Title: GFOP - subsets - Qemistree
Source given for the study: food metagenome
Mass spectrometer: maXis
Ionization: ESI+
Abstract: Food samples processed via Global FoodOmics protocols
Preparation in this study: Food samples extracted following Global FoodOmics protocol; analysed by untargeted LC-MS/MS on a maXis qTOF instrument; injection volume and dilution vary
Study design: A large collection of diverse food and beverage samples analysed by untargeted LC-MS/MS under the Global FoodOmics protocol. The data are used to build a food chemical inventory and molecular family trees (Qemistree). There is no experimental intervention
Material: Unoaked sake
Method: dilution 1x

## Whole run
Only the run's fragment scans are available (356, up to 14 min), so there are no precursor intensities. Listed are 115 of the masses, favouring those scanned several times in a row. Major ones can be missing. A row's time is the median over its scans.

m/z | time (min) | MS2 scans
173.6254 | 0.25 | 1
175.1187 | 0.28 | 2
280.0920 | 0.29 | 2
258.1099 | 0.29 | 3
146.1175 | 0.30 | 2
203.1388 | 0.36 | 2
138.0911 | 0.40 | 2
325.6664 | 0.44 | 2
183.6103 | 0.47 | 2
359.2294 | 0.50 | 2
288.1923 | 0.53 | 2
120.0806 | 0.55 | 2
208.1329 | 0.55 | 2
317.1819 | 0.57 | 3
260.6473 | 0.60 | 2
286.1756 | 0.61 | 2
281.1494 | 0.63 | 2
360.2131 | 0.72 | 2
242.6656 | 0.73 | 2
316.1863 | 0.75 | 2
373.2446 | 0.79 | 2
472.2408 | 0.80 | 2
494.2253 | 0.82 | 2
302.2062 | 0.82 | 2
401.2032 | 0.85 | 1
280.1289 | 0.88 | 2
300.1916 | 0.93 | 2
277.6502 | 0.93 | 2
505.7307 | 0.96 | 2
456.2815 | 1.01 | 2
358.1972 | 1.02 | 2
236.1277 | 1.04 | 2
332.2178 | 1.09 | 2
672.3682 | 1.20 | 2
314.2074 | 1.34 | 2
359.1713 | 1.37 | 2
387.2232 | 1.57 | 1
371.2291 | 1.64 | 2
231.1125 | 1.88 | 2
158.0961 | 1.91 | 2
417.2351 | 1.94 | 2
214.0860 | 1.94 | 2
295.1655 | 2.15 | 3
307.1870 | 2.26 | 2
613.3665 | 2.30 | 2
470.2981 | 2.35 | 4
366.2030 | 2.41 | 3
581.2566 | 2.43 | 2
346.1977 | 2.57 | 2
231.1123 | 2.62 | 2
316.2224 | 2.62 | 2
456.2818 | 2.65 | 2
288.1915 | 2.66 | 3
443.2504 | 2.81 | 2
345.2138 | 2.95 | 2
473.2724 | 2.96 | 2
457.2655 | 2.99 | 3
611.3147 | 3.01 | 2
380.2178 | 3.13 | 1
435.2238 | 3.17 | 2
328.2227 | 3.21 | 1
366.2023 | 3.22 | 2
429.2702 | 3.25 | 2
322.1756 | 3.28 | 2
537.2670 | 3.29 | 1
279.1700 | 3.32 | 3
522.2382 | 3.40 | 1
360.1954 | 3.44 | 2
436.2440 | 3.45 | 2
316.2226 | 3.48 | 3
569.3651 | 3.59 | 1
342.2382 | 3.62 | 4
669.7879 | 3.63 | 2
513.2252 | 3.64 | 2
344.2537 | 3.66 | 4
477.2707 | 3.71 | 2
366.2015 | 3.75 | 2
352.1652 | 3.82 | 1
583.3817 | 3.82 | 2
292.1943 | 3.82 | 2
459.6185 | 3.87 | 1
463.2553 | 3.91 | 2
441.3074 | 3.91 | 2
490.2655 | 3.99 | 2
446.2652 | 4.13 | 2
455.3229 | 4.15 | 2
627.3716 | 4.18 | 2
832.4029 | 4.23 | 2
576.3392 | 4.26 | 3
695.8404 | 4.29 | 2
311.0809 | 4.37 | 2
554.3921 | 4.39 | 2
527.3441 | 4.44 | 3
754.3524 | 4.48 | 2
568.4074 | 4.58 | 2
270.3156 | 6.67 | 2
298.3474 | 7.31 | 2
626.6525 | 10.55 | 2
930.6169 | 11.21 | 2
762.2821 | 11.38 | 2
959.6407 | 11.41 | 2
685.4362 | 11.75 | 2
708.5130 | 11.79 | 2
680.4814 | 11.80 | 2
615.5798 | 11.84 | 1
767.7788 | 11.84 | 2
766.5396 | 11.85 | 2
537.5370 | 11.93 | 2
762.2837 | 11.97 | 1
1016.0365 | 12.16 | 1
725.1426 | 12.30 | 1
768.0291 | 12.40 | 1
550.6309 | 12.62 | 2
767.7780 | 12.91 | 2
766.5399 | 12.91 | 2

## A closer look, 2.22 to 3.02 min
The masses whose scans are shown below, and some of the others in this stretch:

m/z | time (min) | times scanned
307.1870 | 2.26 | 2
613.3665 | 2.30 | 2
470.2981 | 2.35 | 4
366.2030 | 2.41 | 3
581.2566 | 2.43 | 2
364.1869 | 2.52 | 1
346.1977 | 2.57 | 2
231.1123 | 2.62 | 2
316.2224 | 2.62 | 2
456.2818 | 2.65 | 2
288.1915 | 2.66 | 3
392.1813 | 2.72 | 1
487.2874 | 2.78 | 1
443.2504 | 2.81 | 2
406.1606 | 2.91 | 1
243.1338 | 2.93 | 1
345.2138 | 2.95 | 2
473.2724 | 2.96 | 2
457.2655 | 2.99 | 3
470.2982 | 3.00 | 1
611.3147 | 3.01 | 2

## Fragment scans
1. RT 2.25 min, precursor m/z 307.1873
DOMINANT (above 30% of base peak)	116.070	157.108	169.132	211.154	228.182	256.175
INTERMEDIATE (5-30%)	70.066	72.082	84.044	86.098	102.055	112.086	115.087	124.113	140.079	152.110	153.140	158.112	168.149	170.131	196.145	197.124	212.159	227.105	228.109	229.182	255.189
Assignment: By mass alone: 116.070 C5H10NO2+, 115.087 C5H11N2O+, 102.055 C4H8NO2+, 84.044 C4H6NO+, 70.066 C4H8N+. Often a marker: 70.066 (proline immonium); isomers are possible.

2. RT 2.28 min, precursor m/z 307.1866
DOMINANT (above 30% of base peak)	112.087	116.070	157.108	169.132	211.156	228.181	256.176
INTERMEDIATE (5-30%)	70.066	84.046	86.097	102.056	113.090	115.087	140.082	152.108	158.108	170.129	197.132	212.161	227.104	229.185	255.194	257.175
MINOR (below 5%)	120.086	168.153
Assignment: By mass alone: 170.129 C8H16N3O+, 157.108 C6H13N4O+, 152.108 C9H14NO+, 115.087 C5H11N2O+, 102.056 C4H8NO2+.

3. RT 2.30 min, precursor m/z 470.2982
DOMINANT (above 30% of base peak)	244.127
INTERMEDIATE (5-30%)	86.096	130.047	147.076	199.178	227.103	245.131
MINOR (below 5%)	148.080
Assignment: By mass alone: 147.076 C5H11N2O3+, 86.096 C5H12N+.

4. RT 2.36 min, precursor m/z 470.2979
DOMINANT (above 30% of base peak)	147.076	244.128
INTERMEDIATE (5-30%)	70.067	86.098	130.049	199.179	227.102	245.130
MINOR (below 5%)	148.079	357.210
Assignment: Ion formula C22H40N5O6+; adduct and structure open.

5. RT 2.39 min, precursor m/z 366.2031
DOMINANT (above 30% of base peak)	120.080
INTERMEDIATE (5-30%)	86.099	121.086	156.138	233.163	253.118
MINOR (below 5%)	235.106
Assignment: [M+H]+ of C18H27N3O5; a weak lead is Phe-Leu-Ser, CC(C)CC(NC(=O)C(N)Cc1ccccc1)C(=O)NC(CO)C(=O)O or something close to it. Class: Polypeptides.
Possible structures for C18H27N3O5 [M+H]+ (probability):
- Phe-Ile-Ser, CCC(C)C(NC(=O)C(N)Cc1ccccc1)C(=O)NC(CO)C(=O)O, p=0.17
- Phe-Leu-Ser, CC(C)CC(NC(=O)C(N)Cc1ccccc1)C(=O)NC(CO)C(=O)O, p=0.17
- Leu-Phe-Ser, CC(C)CC(N)C(=O)NC(Cc1ccccc1)C(=O)NC(CO)C(=O)O, p=0.03
- not listed, p=0.63
Fragment ions:
- 253.118: C12H17N2O4+
- 156.138: C9H18NO+
- 120.080: C8H10N+

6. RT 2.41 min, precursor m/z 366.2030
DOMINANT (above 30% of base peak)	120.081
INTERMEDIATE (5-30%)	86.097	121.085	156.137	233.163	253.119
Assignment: Ion C18H28N3O5+, likely [M+H]+ of C18H27N3O5; structure open. Class: Polypeptides.
Possible structures for C18H27N3O5 [M+H]+ (probability):
- Phe-Leu-Ser, CC(C)CC(NC(=O)C(N)Cc1ccccc1)C(=O)NC(CO)C(=O)O, p=0.07
- Phe-Ile-Ser, CCC(C)C(NC(=O)C(N)Cc1ccccc1)C(=O)NC(CO)C(=O)O, p=0.05
- not listed, p=0.88
Fragment ions:
- 253.119: C12H17N2O4+
- 120.081: C8H10N+
- 86.097: C5H12N+

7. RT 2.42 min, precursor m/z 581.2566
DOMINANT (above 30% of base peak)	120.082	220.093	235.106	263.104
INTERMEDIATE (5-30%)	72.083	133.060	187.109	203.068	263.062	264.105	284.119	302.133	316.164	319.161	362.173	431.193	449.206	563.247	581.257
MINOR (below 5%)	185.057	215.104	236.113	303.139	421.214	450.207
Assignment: Best ion formula, uncertain: C25H37N6O10+.
Fragment ions:
- 581.257: C25H37N6O10+ (precursor)
- 563.247: C25H35N6O9+ loss of H2O
- 362.173: C20H26O6+•
- 319.161: C12H23N4O6+
- 284.119: C19H14N3+
- 236.113: C9H18NO6+
- 220.093: C7H14N3O5+
- 215.104: C10H11N6+
- 203.068: C8H7N6O+
- 187.109: C8H15N2O3+
- 133.060: C4H9N2O3+

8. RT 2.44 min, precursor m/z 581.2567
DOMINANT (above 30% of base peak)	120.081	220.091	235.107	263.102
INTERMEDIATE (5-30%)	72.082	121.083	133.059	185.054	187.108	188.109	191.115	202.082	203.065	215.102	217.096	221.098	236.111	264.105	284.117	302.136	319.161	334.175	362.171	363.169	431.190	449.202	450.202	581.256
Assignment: Best ion formula, uncertain: C25H37N6O10+.
Fragment ions:
- 581.256: C25H37N6O10+ (precursor)
- 362.171: C18H24N3O5+
- 319.161: C12H23N4O6+
- 263.102: C13H15N2O4+
- 235.107: C10H13N5O2+•
- 203.065: C5H9N5O4+•
- 202.082: C7H12N3O4+
- 191.115: C6H15N4O3+
- 187.108: C8H15N2O3+
- 120.081: C8H10N+

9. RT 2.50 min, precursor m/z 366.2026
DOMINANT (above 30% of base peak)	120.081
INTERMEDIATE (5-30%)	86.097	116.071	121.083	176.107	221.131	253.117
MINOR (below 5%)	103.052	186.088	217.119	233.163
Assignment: Ion C18H28N3O5+, likely [M+H]+ of C18H27N3O5; structure open. Class: Polypeptides.
Possible structures for C18H27N3O5 [M+H]+ (probability):
- Phe-Leu-Ser, CC(C)CC(NC(=O)C(N)Cc1ccccc1)C(=O)NC(CO)C(=O)O, p=0.07
- Phe-Ile-Ser, CCC(C)C(NC(=O)C(N)Cc1ccccc1)C(=O)NC(CO)C(=O)O, p=0.05
- not listed, p=0.88
Fragment ions:
- 217.119: C9H17N2O4+
- 176.107: C11H14NO+
- 120.081: C8H10N+
- 116.071: C5H10NO2+
- 86.097: C5H12N+

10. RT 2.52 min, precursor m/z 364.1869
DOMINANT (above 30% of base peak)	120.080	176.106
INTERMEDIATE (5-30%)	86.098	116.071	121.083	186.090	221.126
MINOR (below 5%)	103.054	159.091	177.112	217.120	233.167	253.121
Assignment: [M+H]+ of C18H25N3O5; a weak lead is Phe-Thr-Pro, CC(O)C(NC(=O)C(N)Cc1ccccc1)C(=O)N1CCCC1C(=O)O or something close to it. Class: Carboxylic acids and derivatives.
Fragment ions:
- 176.106: C11H14NO+
- 120.080: C8H10N+
- 116.071: C5H10NO2+

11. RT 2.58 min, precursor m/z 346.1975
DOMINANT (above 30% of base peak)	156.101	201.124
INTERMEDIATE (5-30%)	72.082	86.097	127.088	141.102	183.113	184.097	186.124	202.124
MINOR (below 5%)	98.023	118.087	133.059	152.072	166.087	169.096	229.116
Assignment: [M+H]+ of C15H27N3O6; a weak lead is Asp-Leu-Val, CC(C)CC(NC(=O)C(N)CC(=O)O)C(=O)NC(C(=O)O)C(C)C or something close to it.
Possible structures for C15H27N3O6 [M+H]+ (probability):
- Asp-Leu-Val, CC(C)CC(NC(=O)C(N)CC(=O)O)C(=O)NC(C(=O)O)C(C)C, p=0.08
- Asp-Ile-Val, CCC(C)C(NC(=O)C(N)CC(=O)O)C(=O)NC(C(=O)O)C(C)C, p=0.07
- not listed, p=0.85
Fragment ions:
- 201.124: C9H17N2O3+
- 186.124: C8H16N3O2+
- 184.097: C9H14NO3+
- 183.113: C9H15N2O2+
- 156.101: C8H14NO2+
- 141.102: C7H13N2O+
- 98.023: C4H4NO2+
- 86.097: C5H12N+

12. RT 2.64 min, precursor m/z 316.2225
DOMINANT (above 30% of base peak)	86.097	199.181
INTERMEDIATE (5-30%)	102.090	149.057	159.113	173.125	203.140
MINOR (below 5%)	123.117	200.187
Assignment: Ion C15H30N3O4+, likely [M+H]+ of C15H29N3O4; structure open.
Fragment ions:
- 203.140: C9H19N2O3+
- 199.181: C11H23N2O+
- 159.113: C7H15N2O2+
- 123.117: C9H15+
- 86.097: C5H12N+

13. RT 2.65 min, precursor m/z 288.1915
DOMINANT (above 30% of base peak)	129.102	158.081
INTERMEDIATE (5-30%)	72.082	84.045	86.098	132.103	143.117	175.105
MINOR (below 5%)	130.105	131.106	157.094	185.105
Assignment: Ion C13H26N3O4+, likely [M+H]+ of C13H25N3O4; structure open. Class: Carboxylic acids and derivatives.
Fragment ions:
- 158.081: C7H12NO3+
- 143.117: C7H15N2O+
- 132.103: C6H14NO2+
- 129.102: C6H13N2O+
- 84.045: C4H6NO+
- 72.082: C4H10N+

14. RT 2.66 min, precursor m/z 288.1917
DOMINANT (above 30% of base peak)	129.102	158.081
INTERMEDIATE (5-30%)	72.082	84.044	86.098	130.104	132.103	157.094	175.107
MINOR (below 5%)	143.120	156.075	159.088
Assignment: Best ion formula, uncertain: C13H26N3O4+. This spectrum alone may not be enough to confirm it.
Fragment ions:
- 158.081: C7H12NO3+
- 129.102: C6H13N2O+
- 84.044: C4H6NO+

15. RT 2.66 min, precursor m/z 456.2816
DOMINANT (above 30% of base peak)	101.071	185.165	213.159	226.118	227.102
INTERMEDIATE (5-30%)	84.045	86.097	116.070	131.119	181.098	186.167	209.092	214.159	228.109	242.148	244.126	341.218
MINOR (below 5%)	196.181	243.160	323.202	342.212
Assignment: Ion C21H38N5O6+, likely [M+H]+ of C21H37N5O6; structure open. Class: Carboxylic acids and derivatives.
Fragment ions:
- 341.218: C16H29N4O4+
- 244.126: C5H18N5O6+
- 228.109: C8H14N5O3+
- 227.102: C10H15N2O4+
- 226.118: C10H16N3O3+
- 214.159: C15H20N+
- 213.159: C11H21N2O2+
- 209.092: C10H13N2O3+
- 196.181: C11H22N3+
- 185.165: C10H21N2O+
- 181.098: C9H13N2O2+
- 116.070: C5H10NO2+
- 101.071: C4H9N2O+
- 86.097: C5H12N+
- 84.045: C4H6NO+

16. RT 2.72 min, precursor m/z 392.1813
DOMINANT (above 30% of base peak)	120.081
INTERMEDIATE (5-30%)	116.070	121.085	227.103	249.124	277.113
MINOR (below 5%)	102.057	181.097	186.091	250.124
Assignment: [M+H]+ of C19H25N3O6; probably Phe-Glu-Pro, NC(Cc1ccccc1)C(=O)NC(CCC(=O)O)C(=O)N1CCCC1C(=O)O or a near isomer.
Fragment ions:
- 250.124: C17H16NO+
- 249.124: C13H17N2O3+
- 227.103: C10H15N2O4+
- 186.091: C12H12NO+
- 181.097: C9H13N2O2+
- 120.081: C8H10N+
- 116.070: C5H10NO2+

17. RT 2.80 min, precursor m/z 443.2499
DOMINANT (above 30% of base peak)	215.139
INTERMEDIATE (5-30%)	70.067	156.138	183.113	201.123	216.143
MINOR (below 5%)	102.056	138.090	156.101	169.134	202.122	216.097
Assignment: Ion C20H35N4O7+, likely [M+H]+ of C20H34N4O7; structure open. Class: Polypeptides.
Possible structures for C20H34N4O7 [M+H]+ (probability):
- CC(C)C(NC(=O)C1CCCN1C(=O)C(NC(=O)C(N)CCC(=O)O)C(C)C)C(=O)O (in silico), p=0.20
- not listed, p=0.80
Fragment ions:
- 215.139: C10H19N2O3+
- 201.123: C9H17N2O3+
- 183.113: C9H15N2O2+
- 156.138: C9H18NO+
- 156.101: C8H14NO2+

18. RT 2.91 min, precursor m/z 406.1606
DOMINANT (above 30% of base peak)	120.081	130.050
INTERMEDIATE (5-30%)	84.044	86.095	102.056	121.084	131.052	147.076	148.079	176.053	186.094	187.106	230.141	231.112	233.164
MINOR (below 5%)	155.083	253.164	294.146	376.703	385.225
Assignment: Best ion formula, uncertain: C19H24N3O7+.
Possible structures for C19H25N3O8 [M+H-H2O]+ (probability):
- Phe-Glu-Glu, NC(Cc1ccccc1)C(=O)NC(CCC(=O)O)C(=O)NC(CCC(=O)O)C(=O)O, p=0.16
- Glu-Phe-Glu, NC(CCC(=O)O)C(=O)NC(Cc1ccccc1)C(=O)NC(CCC(=O)O)C(=O)O, p=0.04
- not listed, p=0.80
Fragment ions:
- 294.146: C14H20N3O4+
- 147.076: C5H11N2O3+
- 130.050: C5H8NO3+
- 120.081: C8H10N+
- 84.044: C4H6NO+

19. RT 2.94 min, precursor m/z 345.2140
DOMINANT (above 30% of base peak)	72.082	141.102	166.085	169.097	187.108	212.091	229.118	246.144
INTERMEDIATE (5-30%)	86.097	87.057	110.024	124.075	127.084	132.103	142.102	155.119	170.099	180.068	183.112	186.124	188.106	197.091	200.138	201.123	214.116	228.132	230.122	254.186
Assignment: Ion C15H29N4O5+, likely [M+H]+ of C15H28N4O5; structure open.
Possible structures for C15H28N4O5 [M+H]+ (probability):
- Val-Asn-Leu, CC(C)CC(NC(=O)C(CC(N)=O)NC(=O)C(N)C(C)C)C(=O)O, p=0.15
- Val-Asn-Ile, CCC(C)C(NC(=O)C(CC(N)=O)NC(=O)C(N)C(C)C)C(=O)O, p=0.05
- not listed, p=0.80
Fragment ions:
- 254.186: C13H24N3O2+ loss of C2H5NO3
- 229.118: C10H17N2O4+
- 212.091: C10H14NO4+
- 201.123: C9H17N2O3+
- 187.108: C8H15N2O3+
- 186.124: C8H16N3O2+
- 183.112: C9H15N2O2+
- 169.097: C8H13N2O2+
- 155.119: C8H15N2O+
- 141.102: C7H13N2O+
- 124.075: C7H10NO+
- 110.024: C5H4NO2+
- 86.097: C5H12N+
- 72.082: C4H10N+

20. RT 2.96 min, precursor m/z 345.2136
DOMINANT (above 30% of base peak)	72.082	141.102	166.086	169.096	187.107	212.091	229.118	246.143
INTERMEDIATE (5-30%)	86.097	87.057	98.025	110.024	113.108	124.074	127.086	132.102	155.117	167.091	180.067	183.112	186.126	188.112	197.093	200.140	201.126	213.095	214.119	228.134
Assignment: Ion C15H29N4O5+, likely [M+H]+ of C15H28N4O5; structure open.
Possible structures for C15H28N4O5 [M+H]+ (probability):
- Val-Asn-Leu, CC(C)CC(NC(=O)C(CC(N)=O)NC(=O)C(N)C(C)C)C(=O)O, p=0.15
- Val-Asn-Ile, CCC(C)C(NC(=O)C(CC(N)=O)NC(=O)C(N)C(C)C)C(=O)O, p=0.05
- not listed, p=0.80
Fragment ions:
- 229.118: C10H17N2O4+
- 228.134: C10H18N3O3+
- 214.119: C9H16N3O3+
- 212.091: C8H12N4O3+•
- 200.140: C9H18N3O2+
- 197.093: C9H13N2O3+
- 183.112: C9H15N2O2+
- 180.067: C9H10NO3+
- 166.086: C9H12NO2+
- 155.117: C8H15N2O+
- 141.102: C7H13N2O+
- 132.102: C6H14NO2+
- 127.086: C6H11N2O+
- 113.108: C6H13N2+
- 110.024: C5H4NO2+
- 86.097: C5H12N+

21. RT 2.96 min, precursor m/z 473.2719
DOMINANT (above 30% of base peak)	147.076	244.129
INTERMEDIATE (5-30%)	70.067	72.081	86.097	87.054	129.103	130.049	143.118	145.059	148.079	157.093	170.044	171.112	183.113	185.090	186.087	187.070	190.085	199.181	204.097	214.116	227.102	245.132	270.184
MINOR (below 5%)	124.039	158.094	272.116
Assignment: Best ion formula, uncertain: C20H37N6O7+. This spectrum alone may not be enough to confirm it.
Fragment ions:
- 244.129: C10H18N3O4+
- 227.102: C8H13N5O3+•
- 199.181: C11H23N2O+
- 187.070: C5H9N5O3+•
- 186.087: C7H12N3O3+
- 183.113: C9H15N2O2+
- 171.112: C8H15N2O2+
- 170.044: C5H6N4O3+•
- 147.076: C5H11N2O3+
- 143.118: C7H15N2O+
- 130.049: C5H8NO3+
- 129.103: C6H13N2O+
- 124.039: C6H6NO2+
- 86.097: C5H12N+
- 72.081: C4H10N+

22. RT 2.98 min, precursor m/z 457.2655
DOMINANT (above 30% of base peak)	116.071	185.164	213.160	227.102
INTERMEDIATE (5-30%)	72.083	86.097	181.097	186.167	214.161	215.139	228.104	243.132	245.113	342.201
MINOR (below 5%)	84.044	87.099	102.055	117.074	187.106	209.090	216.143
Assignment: Ion C21H37N4O7+, likely [M+H]+ of C21H36N4O7; structure open.
Possible structures for C21H36N4O7 [M+H]+ (probability):
- CC(C)CC(NC(=O)C(N)C(C)C)C(=O)NC(CCC(=O)O)C(=O)N1CCCC1C(=O)O (in silico), p=0.08
- CCC(C)C(NC(=O)C(N)C(C)C)C(=O)NC(CCC(=O)O)C(=O)N1CCCC1C(=O)O (in silico), p=0.05
- not listed, p=0.87
Fragment ions:
- 245.113: C10H17N2O5+
- 227.102: C10H15N2O4+
- 215.139: C10H19N2O3+
- 213.160: C11H21N2O2+
- 185.164: C10H21N2O+
- 181.097: C9H13N2O2+
- 116.071: C5H10NO2+
- 102.055: C4H8NO2+
- 86.097: C5H12N+

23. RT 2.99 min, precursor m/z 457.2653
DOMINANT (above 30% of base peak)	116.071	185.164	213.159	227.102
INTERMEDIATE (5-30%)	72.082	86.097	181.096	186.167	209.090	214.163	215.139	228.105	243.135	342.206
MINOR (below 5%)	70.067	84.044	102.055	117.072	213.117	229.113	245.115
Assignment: Ion C21H37N4O7+, likely [M+H]+ of C21H36N4O7; structure open.

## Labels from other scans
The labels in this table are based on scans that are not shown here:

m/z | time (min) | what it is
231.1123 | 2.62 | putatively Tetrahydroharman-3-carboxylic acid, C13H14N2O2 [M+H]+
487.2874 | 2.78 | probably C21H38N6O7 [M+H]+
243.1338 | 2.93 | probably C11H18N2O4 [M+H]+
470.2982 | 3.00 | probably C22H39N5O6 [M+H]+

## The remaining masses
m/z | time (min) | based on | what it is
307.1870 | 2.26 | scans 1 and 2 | no label
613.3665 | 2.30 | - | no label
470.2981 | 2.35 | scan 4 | probably C22H40N5O6+
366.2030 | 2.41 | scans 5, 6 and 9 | tentatively Phe-Leu-Ser or an isomer, C18H27N3O5 [M+H]+
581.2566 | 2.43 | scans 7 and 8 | tentatively C25H37N6O10+
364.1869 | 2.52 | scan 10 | tentatively Phe-Thr-Pro or an isomer, C18H25N3O5 [M+H]+
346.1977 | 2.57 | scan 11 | tentatively Asp-Leu-Val or an isomer, C15H27N3O6 [M+H]+
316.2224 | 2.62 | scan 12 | probably C15H29N3O4 [M+H]+
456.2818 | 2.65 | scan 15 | probably C21H37N5O6 [M+H]+
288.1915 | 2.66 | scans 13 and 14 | probably C13H25N3O4 [M+H]+
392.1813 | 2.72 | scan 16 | likely Phe-Glu-Pro or an isomer, C19H25N3O6 [M+H]+
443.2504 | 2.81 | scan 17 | probably C20H34N4O7 [M+H]+
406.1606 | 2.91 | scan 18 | tentatively C19H24N3O7+
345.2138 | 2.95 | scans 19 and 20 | probably C15H28N4O5 [M+H]+
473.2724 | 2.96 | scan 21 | tentatively C20H37N6O7+
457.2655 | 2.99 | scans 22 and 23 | probably C21H36N4O7 [M+H]+
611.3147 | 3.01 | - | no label